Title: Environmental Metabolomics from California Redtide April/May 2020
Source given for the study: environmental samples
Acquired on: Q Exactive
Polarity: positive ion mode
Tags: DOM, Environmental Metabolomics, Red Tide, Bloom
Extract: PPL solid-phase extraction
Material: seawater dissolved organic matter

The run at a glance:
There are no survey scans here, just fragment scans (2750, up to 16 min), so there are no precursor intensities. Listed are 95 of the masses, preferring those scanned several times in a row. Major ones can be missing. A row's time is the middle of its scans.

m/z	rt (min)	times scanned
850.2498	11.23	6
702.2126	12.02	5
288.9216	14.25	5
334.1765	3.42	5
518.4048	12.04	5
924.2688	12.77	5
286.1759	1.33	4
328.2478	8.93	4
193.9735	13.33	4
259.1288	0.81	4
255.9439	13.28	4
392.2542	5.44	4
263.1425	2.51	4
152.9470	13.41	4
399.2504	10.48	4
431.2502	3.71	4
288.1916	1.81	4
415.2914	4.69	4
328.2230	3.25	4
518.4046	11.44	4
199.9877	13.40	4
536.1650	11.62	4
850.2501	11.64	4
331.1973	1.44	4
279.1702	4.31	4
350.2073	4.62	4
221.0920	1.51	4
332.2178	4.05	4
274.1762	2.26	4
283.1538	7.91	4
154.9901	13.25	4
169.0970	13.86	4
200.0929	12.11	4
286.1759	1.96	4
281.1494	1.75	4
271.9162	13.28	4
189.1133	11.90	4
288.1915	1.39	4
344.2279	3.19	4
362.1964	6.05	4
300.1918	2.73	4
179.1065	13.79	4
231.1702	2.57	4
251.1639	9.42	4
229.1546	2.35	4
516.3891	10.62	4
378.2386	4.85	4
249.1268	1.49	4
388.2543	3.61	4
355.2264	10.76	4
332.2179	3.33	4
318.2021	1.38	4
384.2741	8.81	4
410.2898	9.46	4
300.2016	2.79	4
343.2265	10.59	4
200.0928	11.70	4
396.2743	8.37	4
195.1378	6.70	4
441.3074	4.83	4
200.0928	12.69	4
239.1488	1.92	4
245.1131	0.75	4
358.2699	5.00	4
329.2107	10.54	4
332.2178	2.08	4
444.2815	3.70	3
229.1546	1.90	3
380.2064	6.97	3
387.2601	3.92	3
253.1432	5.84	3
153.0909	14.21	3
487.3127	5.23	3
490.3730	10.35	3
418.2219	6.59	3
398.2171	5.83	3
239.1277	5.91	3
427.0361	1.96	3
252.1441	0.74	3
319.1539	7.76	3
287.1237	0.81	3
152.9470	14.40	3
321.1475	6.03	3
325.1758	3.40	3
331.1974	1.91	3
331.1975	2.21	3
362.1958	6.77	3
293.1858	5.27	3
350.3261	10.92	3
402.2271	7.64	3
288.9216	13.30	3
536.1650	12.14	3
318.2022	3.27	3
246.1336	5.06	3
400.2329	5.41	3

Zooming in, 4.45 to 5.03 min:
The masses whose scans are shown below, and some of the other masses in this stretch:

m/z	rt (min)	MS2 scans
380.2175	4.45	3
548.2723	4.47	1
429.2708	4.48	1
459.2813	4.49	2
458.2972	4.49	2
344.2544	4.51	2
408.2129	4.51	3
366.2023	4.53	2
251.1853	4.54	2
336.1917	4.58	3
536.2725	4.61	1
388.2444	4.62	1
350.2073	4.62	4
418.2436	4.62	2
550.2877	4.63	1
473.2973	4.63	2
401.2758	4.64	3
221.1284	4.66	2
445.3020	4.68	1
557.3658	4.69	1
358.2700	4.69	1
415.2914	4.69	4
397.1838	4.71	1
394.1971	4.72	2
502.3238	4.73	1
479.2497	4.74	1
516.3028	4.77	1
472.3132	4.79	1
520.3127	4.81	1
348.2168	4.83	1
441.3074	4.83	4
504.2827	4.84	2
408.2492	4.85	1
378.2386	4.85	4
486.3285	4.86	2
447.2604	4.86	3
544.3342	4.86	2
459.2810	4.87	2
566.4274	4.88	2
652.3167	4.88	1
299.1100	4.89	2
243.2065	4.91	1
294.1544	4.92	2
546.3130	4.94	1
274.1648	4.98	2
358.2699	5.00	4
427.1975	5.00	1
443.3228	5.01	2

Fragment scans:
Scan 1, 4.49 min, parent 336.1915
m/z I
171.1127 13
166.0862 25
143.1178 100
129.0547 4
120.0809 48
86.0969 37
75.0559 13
Ion C17H26N3O4+, likely [M+H]+ of C17H25N3O4; structure open. (p = 0.99).
Structure candidates for C17H25N3O4 [M+H]+, most likely first:
Gly-Leu-Phe, CC(C)CC(NC(=O)CN)C(=O)NC(Cc1ccccc1)C(=O)O, p=20%
Leu-Gly-Phe, CC(C)CC(N)C(=O)NCC(=O)NC(Cc1ccccc1)C(=O)O, p=5%
Val-Ala-Phe, CC(NC(=O)C(N)C(C)C)C(=O)NC(Cc1ccccc1)C(=O)O, p=4%
none of these, p=71%
Peak formulas, by exact mass:
75.0559 C2H7N2O+
86.0969 C5H12N+
120.0809 C8H10N+
143.1178 C7H15N2O+
166.0862 C9H12NO2+
171.1127 C8H15N2O2+

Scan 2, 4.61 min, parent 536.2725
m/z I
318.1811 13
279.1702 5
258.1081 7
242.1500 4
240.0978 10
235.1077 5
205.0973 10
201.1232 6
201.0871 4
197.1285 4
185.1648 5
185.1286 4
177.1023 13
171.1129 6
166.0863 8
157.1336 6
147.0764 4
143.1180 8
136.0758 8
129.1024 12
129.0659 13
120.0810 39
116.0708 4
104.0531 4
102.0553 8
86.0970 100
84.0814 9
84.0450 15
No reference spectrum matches. Tentative formulas, best first: C28H39N3NaO6+, score 0.10. By mass alone: 171.1129 C8H15N2O2+, 157.1336 C8H17N2O+, 143.1180 C7H15N2O+, 136.0758 C8H10NO+, 129.1024 C6H13N2O+, 129.0659 C5H9N2O2+, 120.0810 C8H10N+, 102.0553 C4H8NO2+, 86.0970 C5H12N+, 84.0814 C5H10N+, 84.0450 C4H6NO+.

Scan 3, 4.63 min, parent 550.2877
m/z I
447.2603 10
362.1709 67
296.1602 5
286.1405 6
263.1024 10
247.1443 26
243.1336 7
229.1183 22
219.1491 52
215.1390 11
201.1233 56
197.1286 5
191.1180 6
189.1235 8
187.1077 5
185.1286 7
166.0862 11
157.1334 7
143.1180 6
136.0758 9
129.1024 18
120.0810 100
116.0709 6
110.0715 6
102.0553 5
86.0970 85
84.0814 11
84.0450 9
Ion C26H40N5O8+, likely [M+H]+ of C26H39N5O8; structure open. (p = 0.94). Likely class: Polypeptides.
Peak formulas, by exact mass:
84.0450 C4H6NO+
84.0814 C5H10N+
86.0970 C5H12N+
102.0553 C4H8NO2+
110.0715 C5H8N3+
116.0709 C5H10NO2+
120.0810 C8H10N+
129.1024 C6H13N2O+
136.0758 C8H10NO+
143.1180 C7H15N2O+
157.1334 C8H17N2O+
166.0862 C9H12NO2+
185.1286 C9H17N2O2+
187.1077 C8H15N2O3+
189.1235 C8H17N2O3+
191.1180 C11H15N2O+
197.1286 C10H17N2O2+
201.1233 C9H17N2O3+
215.1390 C10H19N2O3+
219.1491 C13H19N2O+
229.1183 C10H17N2O4+
243.1336 C11H19N2O4+
247.1443 C14H19N2O2+
263.1024 C13H15N2O4+
286.1405 C12H20N3O5+
296.1602 C14H22N3O4+
362.1709 C18H24N3O5+
447.2603 C23H35N4O5+

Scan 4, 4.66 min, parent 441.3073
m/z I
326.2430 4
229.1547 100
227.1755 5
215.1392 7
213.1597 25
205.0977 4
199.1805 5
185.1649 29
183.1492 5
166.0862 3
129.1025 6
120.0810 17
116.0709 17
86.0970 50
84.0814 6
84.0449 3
Ion C22H41N4O5+, likely [M+H]+ of C22H40N4O5; structure open. (p = 0.98).
Peak formulas, by exact mass:
84.0814 C5H10N+
86.0970 C5H12N+
116.0709 C5H10NO2+
120.0810 C8H10N+
129.1025 C6H13N2O+
183.1492 C10H19N2O+
185.1649 C10H21N2O+
199.1805 C11H23N2O+
205.0977 C11H13N2O2+
213.1597 C11H21N2O2+
215.1392 C10H19N2O3+
227.1755 C12H23N2O2+
229.1547 C11H21N2O3+

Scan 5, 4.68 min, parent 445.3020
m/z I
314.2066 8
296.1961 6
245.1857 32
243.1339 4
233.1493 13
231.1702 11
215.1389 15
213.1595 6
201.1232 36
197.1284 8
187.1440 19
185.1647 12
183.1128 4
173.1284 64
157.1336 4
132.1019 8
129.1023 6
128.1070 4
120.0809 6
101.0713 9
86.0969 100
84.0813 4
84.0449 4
Ion C21H41N4O6+, likely [M+H]+ of C21H40N4O6; structure open. (p = 0.98).
Peak formulas, by exact mass:
84.0449 C4H6NO+
84.0813 C5H10N+
86.0969 C5H12N+
101.0713 C4H9N2O+
120.0809 C8H10N+
128.1070 C7H14NO+
129.1023 C6H13N2O+
132.1019 C6H14NO2+
173.1284 C8H17N2O2+
185.1647 C10H21N2O+
187.1440 C9H19N2O2+
197.1284 C10H17N2O2+
201.1232 C9H17N2O3+
213.1595 C11H21N2O2+
215.1389 C10H19N2O3+
231.1702 C11H23N2O3+
233.1493 C10H21N2O4+
243.1339 C11H19N2O4+
245.1857 C12H25N2O3+

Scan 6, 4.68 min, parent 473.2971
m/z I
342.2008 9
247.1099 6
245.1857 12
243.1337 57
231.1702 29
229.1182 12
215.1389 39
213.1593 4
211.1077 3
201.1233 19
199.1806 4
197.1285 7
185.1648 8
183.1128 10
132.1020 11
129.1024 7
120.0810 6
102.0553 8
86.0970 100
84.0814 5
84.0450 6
Ion C22H41N4O7+, likely [M+H]+ of C22H40N4O7; structure open. (p = 0.96).
Peak formulas, by exact mass:
84.0450 C4H6NO+
84.0814 C5H10N+
86.0970 C5H12N+
102.0553 C4H8NO2+
120.0810 C8H10N+
129.1024 C6H13N2O+
132.1020 C6H14NO2+
183.1128 C9H15N2O2+
185.1648 C10H21N2O+
197.1285 C10H17N2O2+
201.1233 C9H17N2O3+
215.1389 C10H19N2O3+
229.1182 C10H17N2O4+
231.1702 C11H23N2O3+
243.1337 C11H19N2O4+
245.1857 C12H25N2O3+

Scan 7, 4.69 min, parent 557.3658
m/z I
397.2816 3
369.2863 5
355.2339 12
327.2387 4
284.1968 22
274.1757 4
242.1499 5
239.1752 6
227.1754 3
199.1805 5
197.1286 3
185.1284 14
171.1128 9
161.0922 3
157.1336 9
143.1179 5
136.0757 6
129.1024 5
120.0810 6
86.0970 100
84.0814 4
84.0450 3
Ion C26H49N6O7+, likely [M+H]+ of C26H48N6O7; structure open. (p = 0.94).
Peak formulas, by exact mass:
84.0814 C5H10N+
86.0970 C5H12N+
120.0810 C8H10N+
129.1024 C6H13N2O+
136.0757 C8H10NO+
143.1179 C7H15N2O+
157.1336 C8H17N2O+
171.1128 C8H15N2O2+
185.1284 C9H17N2O2+
199.1805 C11H23N2O+
239.1752 C13H23N2O2+
242.1499 C11H20N3O3+
274.1757 C12H24N3O4+
284.1968 C14H26N3O3+
355.2339 C17H31N4O4+
369.2863 C19H37N4O3+

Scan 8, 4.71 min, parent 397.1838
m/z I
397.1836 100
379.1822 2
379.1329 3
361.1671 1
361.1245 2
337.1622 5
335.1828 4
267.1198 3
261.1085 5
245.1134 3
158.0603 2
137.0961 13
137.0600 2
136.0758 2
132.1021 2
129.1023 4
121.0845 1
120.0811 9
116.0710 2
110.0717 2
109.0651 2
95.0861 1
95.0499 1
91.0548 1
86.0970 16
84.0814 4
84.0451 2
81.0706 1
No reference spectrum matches. No confident formula. By mass alone: 137.0961 C9H13O+, 137.0600 C8H9O2+, 136.0758 C8H10NO+, 132.1021 C6H14NO2+, 129.1023 C6H13N2O+, 120.0811 C8H10N+, 116.0710 C5H10NO2+, 110.0717 C5H8N3+, 109.0651 C7H9O+, 95.0861 C7H11+, 91.0548 C7H7+, 86.0970 C5H12N+, 84.0814 C5H10N+.

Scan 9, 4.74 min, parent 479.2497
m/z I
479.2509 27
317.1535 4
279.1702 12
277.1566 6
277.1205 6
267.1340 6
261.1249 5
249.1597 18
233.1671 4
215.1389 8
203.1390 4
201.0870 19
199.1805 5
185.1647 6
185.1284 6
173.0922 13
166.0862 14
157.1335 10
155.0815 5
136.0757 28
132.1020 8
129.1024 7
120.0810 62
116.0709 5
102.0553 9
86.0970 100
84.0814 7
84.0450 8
Ion C23H35N4O7+, likely [M+H]+ of C23H34N4O7; structure open. (p = 0.96).
Peak formulas, by exact mass:
84.0450 C4H6NO+
84.0814 C5H10N+
86.0970 C5H12N+
102.0553 C4H8NO2+
116.0709 C5H10NO2+
120.0810 C8H10N+
129.1024 C6H13N2O+
132.1020 C6H14NO2+
136.0757 C8H10NO+
155.0815 C7H11N2O2+
157.1335 C8H17N2O+
166.0862 C9H12NO2+
173.0922 C7H13N2O3+
185.1284 C9H17N2O2+
185.1647 C10H21N2O+
199.1805 C11H23N2O+
201.0870 C8H13N2O4+
203.1390 C9H19N2O3+
215.1389 C10H19N2O3+
249.1597 C14H21N2O2+
267.1340 C13H19N2O4+
279.1702 C15H23N2O3+
479.2509 precursor

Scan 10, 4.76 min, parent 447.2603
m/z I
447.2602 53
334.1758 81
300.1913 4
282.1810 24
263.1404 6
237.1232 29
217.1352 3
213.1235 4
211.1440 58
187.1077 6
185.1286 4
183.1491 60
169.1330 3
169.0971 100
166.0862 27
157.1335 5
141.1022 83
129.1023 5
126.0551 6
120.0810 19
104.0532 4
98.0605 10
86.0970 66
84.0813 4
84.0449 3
Ion C23H35N4O5+, likely [M+H]+ of C23H34N4O5; structure open. (p = 0.96). Likely class: Polypeptides.
Structure candidates for C23H34N4O5 [M+H]+, most likely first:
CC(C)CC(N)C(=O)N1CCCC1C(=O)NC(C)C(=O)NC(Cc1ccccc1)C(=O)O (in silico), p=6%
CCC(C)C(N)C(=O)N1CCCC1C(=O)NC(C)C(=O)NC(Cc1ccccc1)C(=O)O (in silico), p=4%
none of these, p=90%
Peak formulas, by exact mass:
84.0813 C5H10N+
86.0970 C5H12N+
98.0605 C5H8NO+
120.0810 C8H10N+
126.0551 C6H8NO2+
129.1023 C6H13N2O+
141.1022 C7H13N2O+
157.1335 C8H17N2O+
166.0862 C9H12NO2+
169.0971 C8H13N2O2+
183.1491 C10H19N2O+
187.1077 C8H15N2O3+
211.1440 C11H19N2O2+
237.1232 C12H17N2O3+
282.1810 C14H24N3O3+
334.1758 C17H24N3O4+
447.2602 precursor

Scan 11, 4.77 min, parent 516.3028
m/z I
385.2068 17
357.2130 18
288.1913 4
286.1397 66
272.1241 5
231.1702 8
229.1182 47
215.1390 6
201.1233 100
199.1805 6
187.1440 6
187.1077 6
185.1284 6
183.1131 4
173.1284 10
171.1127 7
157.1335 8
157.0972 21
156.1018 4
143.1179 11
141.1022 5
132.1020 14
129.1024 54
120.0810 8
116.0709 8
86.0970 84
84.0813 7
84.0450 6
Ion C23H42N5O8+, likely [M+H]+ of C23H41N5O8; structure open. (p = 0.99).
Peak formulas, by exact mass:
84.0450 C4H6NO+
84.0813 C5H10N+
86.0970 C5H12N+
116.0709 C5H10NO2+
120.0810 C8H10N+
129.1024 C6H13N2O+
132.1020 C6H14NO2+
141.1022 C7H13N2O+
143.1179 C7H15N2O+
156.1018 C8H14NO2+
157.0972 C7H13N2O2+
157.1335 C8H17N2O+
171.1127 C8H15N2O2+
173.1284 C8H17N2O2+
183.1131 C9H15N2O2+
185.1284 C9H17N2O2+
187.1077 C8H15N2O3+
187.1440 C9H19N2O2+
199.1805 C11H23N2O+
201.1233 C9H17N2O3+
215.1390 C10H19N2O3+
229.1182 C10H17N2O4+
231.1702 C11H23N2O3+
272.1241 C11H18N3O5+
286.1397 C12H20N3O5+
288.1913 C13H26N3O4+
357.2130 C16H29N4O5+

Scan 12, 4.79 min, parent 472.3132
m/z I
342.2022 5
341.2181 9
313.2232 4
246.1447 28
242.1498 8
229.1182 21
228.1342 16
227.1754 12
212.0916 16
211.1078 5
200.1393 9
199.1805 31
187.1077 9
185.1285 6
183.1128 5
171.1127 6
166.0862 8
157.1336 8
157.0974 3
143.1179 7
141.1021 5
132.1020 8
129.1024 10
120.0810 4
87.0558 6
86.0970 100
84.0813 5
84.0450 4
Ion C22H42N5O6+, likely [M+H]+ of C22H41N5O6; structure open. (p = 0.95).
Peak formulas, by exact mass:
84.0813 C5H10N+
86.0970 C5H12N+
87.0558 C3H7N2O+
120.0810 C8H10N+
129.1024 C6H13N2O+
132.1020 C6H14NO2+
141.1021 C7H13N2O+
143.1179 C7H15N2O+
157.1336 C8H17N2O+
166.0862 C9H12NO2+
171.1127 C8H15N2O2+
183.1128 C9H15N2O2+
185.1285 C9H17N2O2+
187.1077 C8H15N2O3+
199.1805 C11H23N2O+
200.1393 C9H18N3O2+
211.1078 C10H15N2O3+
212.0916 C10H14NO4+
227.1754 C12H23N2O2+
228.1342 C10H18N3O3+
229.1182 C10H17N2O4+
242.1498 C11H20N3O3+
246.1447 C10H20N3O4+
313.2232 C15H29N4O3+
341.2181 C16H29N4O4+
342.2022 C16H28N3O5+

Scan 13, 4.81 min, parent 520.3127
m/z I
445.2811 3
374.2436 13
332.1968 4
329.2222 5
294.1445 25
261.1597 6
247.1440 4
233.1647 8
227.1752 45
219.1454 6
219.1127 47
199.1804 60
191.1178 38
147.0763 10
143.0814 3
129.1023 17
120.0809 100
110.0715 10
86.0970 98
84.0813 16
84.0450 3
Ion C26H42N5O6+, likely [M+H]+ of C26H41N5O6; structure open. (p = 1.00). Likely class: Polypeptides.
Peak formulas, by exact mass:
84.0813 C5H10N+
86.0970 C5H12N+
110.0715 C5H8N3+
120.0809 C8H10N+
129.1023 C6H13N2O+
147.0763 C5H11N2O3+
191.1178 C11H15N2O+
199.1804 C11H23N2O+
219.1127 C12H15N2O2+
219.1454 C8H19N4O3+
227.1752 C12H23N2O2+
233.1647 C14H21N2O+
247.1440 C14H19N2O2+
261.1597 C15H21N2O2+
294.1445 C14H20N3O4+
329.2222 C20H29N2O2+
332.1968 C18H26N3O3+
374.2436 C21H32N3O3+

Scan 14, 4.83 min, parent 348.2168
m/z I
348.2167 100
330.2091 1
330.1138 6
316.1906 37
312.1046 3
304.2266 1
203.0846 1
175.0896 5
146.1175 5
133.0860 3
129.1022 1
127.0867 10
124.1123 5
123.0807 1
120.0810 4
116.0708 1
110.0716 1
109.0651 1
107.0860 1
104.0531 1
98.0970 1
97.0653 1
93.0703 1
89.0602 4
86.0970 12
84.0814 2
Ion formula probably C20H30NO4+. (p = 0.81).
Peak formulas, by exact mass:
84.0814 C5H10N+
86.0970 C5H12N+
120.0810 C8H10N+
124.1123 C8H14N+
146.1175 C7H16NO2+
316.1906 C19H26NO3+ (loss of CH4O)
348.2167 precursor

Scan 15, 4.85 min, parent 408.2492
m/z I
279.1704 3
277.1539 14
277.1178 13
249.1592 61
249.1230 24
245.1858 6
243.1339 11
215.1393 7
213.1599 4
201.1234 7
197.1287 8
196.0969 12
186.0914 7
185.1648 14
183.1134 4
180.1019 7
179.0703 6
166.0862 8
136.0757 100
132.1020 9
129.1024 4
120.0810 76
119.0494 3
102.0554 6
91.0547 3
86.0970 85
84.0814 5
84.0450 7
Ion C21H34N3O5+, likely [M+H]+ of C21H33N3O5; structure open. (p = 0.98). Likely class: Polypeptides.
Peak formulas, by exact mass:
84.0450 C4H6NO+
84.0814 C5H10N+
86.0970 C5H12N+
102.0554 C4H8NO2+
120.0810 C8H10N+
129.1024 C6H13N2O+
132.1020 C6H14NO2+
136.0757 C8H10NO+
166.0862 C9H12NO2+
179.0703 C10H11O3+
180.1019 C10H14NO2+
185.1648 C10H21N2O+
186.0914 C12H12NO+
196.0969 C10H14NO3+
197.1287 C10H17N2O2+
201.1234 C9H17N2O3+
213.1599 C11H21N2O2+
215.1393 C10H19N2O3+
243.1339 C11H19N2O4+
245.1858 C12H25N2O3+
249.1230 C13H17N2O3+
249.1592 C14H21N2O2+
277.1178 C14H17N2O4+

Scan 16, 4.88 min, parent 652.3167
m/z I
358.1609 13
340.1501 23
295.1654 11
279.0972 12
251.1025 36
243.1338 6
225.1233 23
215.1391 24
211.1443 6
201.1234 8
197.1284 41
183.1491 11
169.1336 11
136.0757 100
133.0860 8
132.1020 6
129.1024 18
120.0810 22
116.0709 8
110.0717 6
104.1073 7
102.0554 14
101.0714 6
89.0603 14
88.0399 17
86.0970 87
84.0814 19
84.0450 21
Ion C30H46N5O11+, likely [M+H]+ of C30H45N5O11; structure open. (p = 0.99). Likely class: Polypeptides.
Peak formulas, by exact mass:
84.0450 C4H6NO+
84.0814 C5H10N+
86.0970 C5H12N+
88.0399 C3H6NO2+
89.0603 C4H9O2+
101.0714 C4H9N2O+
102.0554 C4H8NO2+
104.1073 C5H14NO+
110.0717 C5H8N3+
116.0709 C5H10NO2+
120.0810 C8H10N+
129.1024 C6H13N2O+
132.1020 C6H14NO2+
136.0757 C8H10NO+
169.1336 C9H17N2O+
183.1491 C10H19N2O+
197.1284 C10H17N2O2+
201.1234 C9H17N2O3+
211.1443 C11H19N2O2+
215.1391 C10H19N2O3+
225.1233 C11H17N2O3+
243.1338 C11H19N2O4+
251.1025 C12H15N2O4+
279.0972 C13H15N2O5+
295.1654 C15H23N2O4+
340.1501 C15H22N3O6+
358.1609 C15H24N3O7+

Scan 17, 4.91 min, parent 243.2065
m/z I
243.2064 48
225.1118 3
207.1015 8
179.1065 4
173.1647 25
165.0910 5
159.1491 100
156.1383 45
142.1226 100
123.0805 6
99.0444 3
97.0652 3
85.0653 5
Ion C13H27N2O2+, likely [M+H]+ of C13H26N2O2; structure open. (p = 0.99).
Structure candidates for C13H26N2O2 [M+H]+, most likely first:
N-[4-(butanoylamino)butyl]-3-methylbutanamide, CCCC(=O)NCCCCNC(=O)CC(C)C, p=28%
CCCCC(=O)NCCCCNC(=O)CCC (in silico), p=3%
none of these, p=69%
Peak formulas, by exact mass:
85.0653 C5H9O+
123.0805 C8H11O+
142.1226 C8H16NO+
156.1383 C9H18NO+ (loss of C4H9NO)
159.1491 C8H19N2O+ (loss of C5H8O)
173.1647 C9H21N2O+ (loss of C4H6O)
243.2064 precursor

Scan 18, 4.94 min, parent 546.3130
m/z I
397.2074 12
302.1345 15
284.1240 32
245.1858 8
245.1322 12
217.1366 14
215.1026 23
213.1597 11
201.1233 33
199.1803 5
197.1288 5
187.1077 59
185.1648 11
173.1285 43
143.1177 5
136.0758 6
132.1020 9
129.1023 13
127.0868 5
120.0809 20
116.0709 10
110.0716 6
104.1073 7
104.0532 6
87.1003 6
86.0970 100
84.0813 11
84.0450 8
Ion C24H44N5O9+, likely [M+H]+ of C24H43N5O9; structure open. (p = 1.00). Likely class: Carboxylic acids and derivatives.
Peak formulas, by exact mass:
84.0450 C4H6NO+
84.0813 C5H10N+
86.0970 C5H12N+
104.1073 C5H14NO+
110.0716 C5H8N3+
116.0709 C5H10NO2+
120.0809 C8H10N+
127.0868 C6H11N2O+
129.1023 C6H13N2O+
132.1020 C6H14NO2+
136.0758 C8H10NO+
143.1177 C7H15N2O+
173.1285 C8H17N2O2+
185.1648 C10H21N2O+
187.1077 C8H15N2O3+
197.1288 C10H17N2O2+
199.1803 C11H23N2O+
201.1233 C9H17N2O3+
213.1597 C11H21N2O2+
215.1026 C9H15N2O4+
245.1322 C19H17+
245.1858 C12H25N2O3+
284.1240 C12H18N3O5+
302.1345 C12H20N3O6+
397.2074 C18H29N4O6+

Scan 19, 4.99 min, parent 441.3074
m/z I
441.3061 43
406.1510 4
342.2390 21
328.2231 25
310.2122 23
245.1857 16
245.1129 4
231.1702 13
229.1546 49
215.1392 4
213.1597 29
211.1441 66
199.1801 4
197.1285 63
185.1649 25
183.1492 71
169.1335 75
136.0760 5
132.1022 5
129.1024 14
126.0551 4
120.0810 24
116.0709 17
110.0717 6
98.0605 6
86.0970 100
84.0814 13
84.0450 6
Ion C22H41N4O5+, likely [M+H]+ of C22H40N4O5; structure open. (p = 0.99).
Peak formulas, by exact mass:
84.0450 C4H6NO+
84.0814 C5H10N+
86.0970 C5H12N+
98.0605 C5H8NO+
110.0717 C5H8N3+
116.0709 C5H10NO2+
120.0810 C8H10N+
129.1024 C6H13N2O+
132.1022 C6H14NO2+
136.0760 C8H10NO+
169.1335 C9H17N2O+
183.1492 C10H19N2O+
185.1649 C10H21N2O+
197.1285 C10H17N2O2+
211.1441 C11H19N2O2+
213.1597 C11H21N2O2+
229.1546 C11H21N2O3+
231.1702 C11H23N2O3+
245.1857 C12H25N2O3+
310.2122 C16H28N3O3+
328.2231 C16H30N3O4+
342.2390 C17H32N3O4+ (loss of C5H9NO)
441.3061 precursor

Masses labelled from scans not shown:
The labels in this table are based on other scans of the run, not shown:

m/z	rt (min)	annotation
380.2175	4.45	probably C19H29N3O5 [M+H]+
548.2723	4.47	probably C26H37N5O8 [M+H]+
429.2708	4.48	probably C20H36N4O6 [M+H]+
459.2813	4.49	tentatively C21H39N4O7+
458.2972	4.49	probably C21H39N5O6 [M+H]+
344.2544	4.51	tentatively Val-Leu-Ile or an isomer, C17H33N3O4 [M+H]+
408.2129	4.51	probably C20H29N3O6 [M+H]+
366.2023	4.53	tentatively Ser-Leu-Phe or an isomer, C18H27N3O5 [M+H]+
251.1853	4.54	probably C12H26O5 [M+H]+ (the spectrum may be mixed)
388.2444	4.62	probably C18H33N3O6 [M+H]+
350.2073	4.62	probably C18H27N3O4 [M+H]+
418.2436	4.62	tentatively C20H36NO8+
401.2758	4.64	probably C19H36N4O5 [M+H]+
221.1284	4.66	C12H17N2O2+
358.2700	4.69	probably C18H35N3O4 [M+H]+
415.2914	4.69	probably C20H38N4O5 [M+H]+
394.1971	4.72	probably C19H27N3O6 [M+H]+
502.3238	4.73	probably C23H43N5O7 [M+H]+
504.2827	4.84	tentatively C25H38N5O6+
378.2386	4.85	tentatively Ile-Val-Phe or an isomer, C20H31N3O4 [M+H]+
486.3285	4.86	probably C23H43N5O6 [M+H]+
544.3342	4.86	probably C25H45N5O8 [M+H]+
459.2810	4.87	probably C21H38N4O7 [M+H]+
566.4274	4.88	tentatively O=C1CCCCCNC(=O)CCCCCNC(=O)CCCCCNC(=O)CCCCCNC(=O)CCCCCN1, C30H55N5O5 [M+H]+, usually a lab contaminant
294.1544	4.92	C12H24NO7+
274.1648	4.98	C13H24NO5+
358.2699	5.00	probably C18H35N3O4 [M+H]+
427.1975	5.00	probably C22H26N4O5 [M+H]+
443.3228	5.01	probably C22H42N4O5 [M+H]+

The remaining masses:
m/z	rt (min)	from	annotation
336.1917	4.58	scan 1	probably C17H25N3O4 [M+H]+
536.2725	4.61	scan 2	unknown
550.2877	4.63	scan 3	probably C26H39N5O8 [M+H]+
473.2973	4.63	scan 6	probably C22H40N4O7 [M+H]+
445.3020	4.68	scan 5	probably C21H40N4O6 [M+H]+
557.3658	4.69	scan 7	probably C26H48N6O7 [M+H]+
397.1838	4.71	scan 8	unknown
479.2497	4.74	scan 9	probably C23H34N4O7 [M+H]+
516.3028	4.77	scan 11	probably C23H41N5O8 [M+H]+
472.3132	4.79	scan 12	probably C22H41N5O6 [M+H]+
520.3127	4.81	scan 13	probably C26H41N5O6 [M+H]+
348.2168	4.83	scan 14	tentatively C20H30NO4+
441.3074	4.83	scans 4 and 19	probably C22H40N4O5 [M+H]+
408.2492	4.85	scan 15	probably C21H33N3O5 [M+H]+
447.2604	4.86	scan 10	probably C23H34N4O5 [M+H]+
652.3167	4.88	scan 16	probably C30H45N5O11 [M+H]+
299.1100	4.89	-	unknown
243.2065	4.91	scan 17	probably C13H26N2O2 [M+H]+
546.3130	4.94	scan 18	probably C24H43N5O9 [M+H]+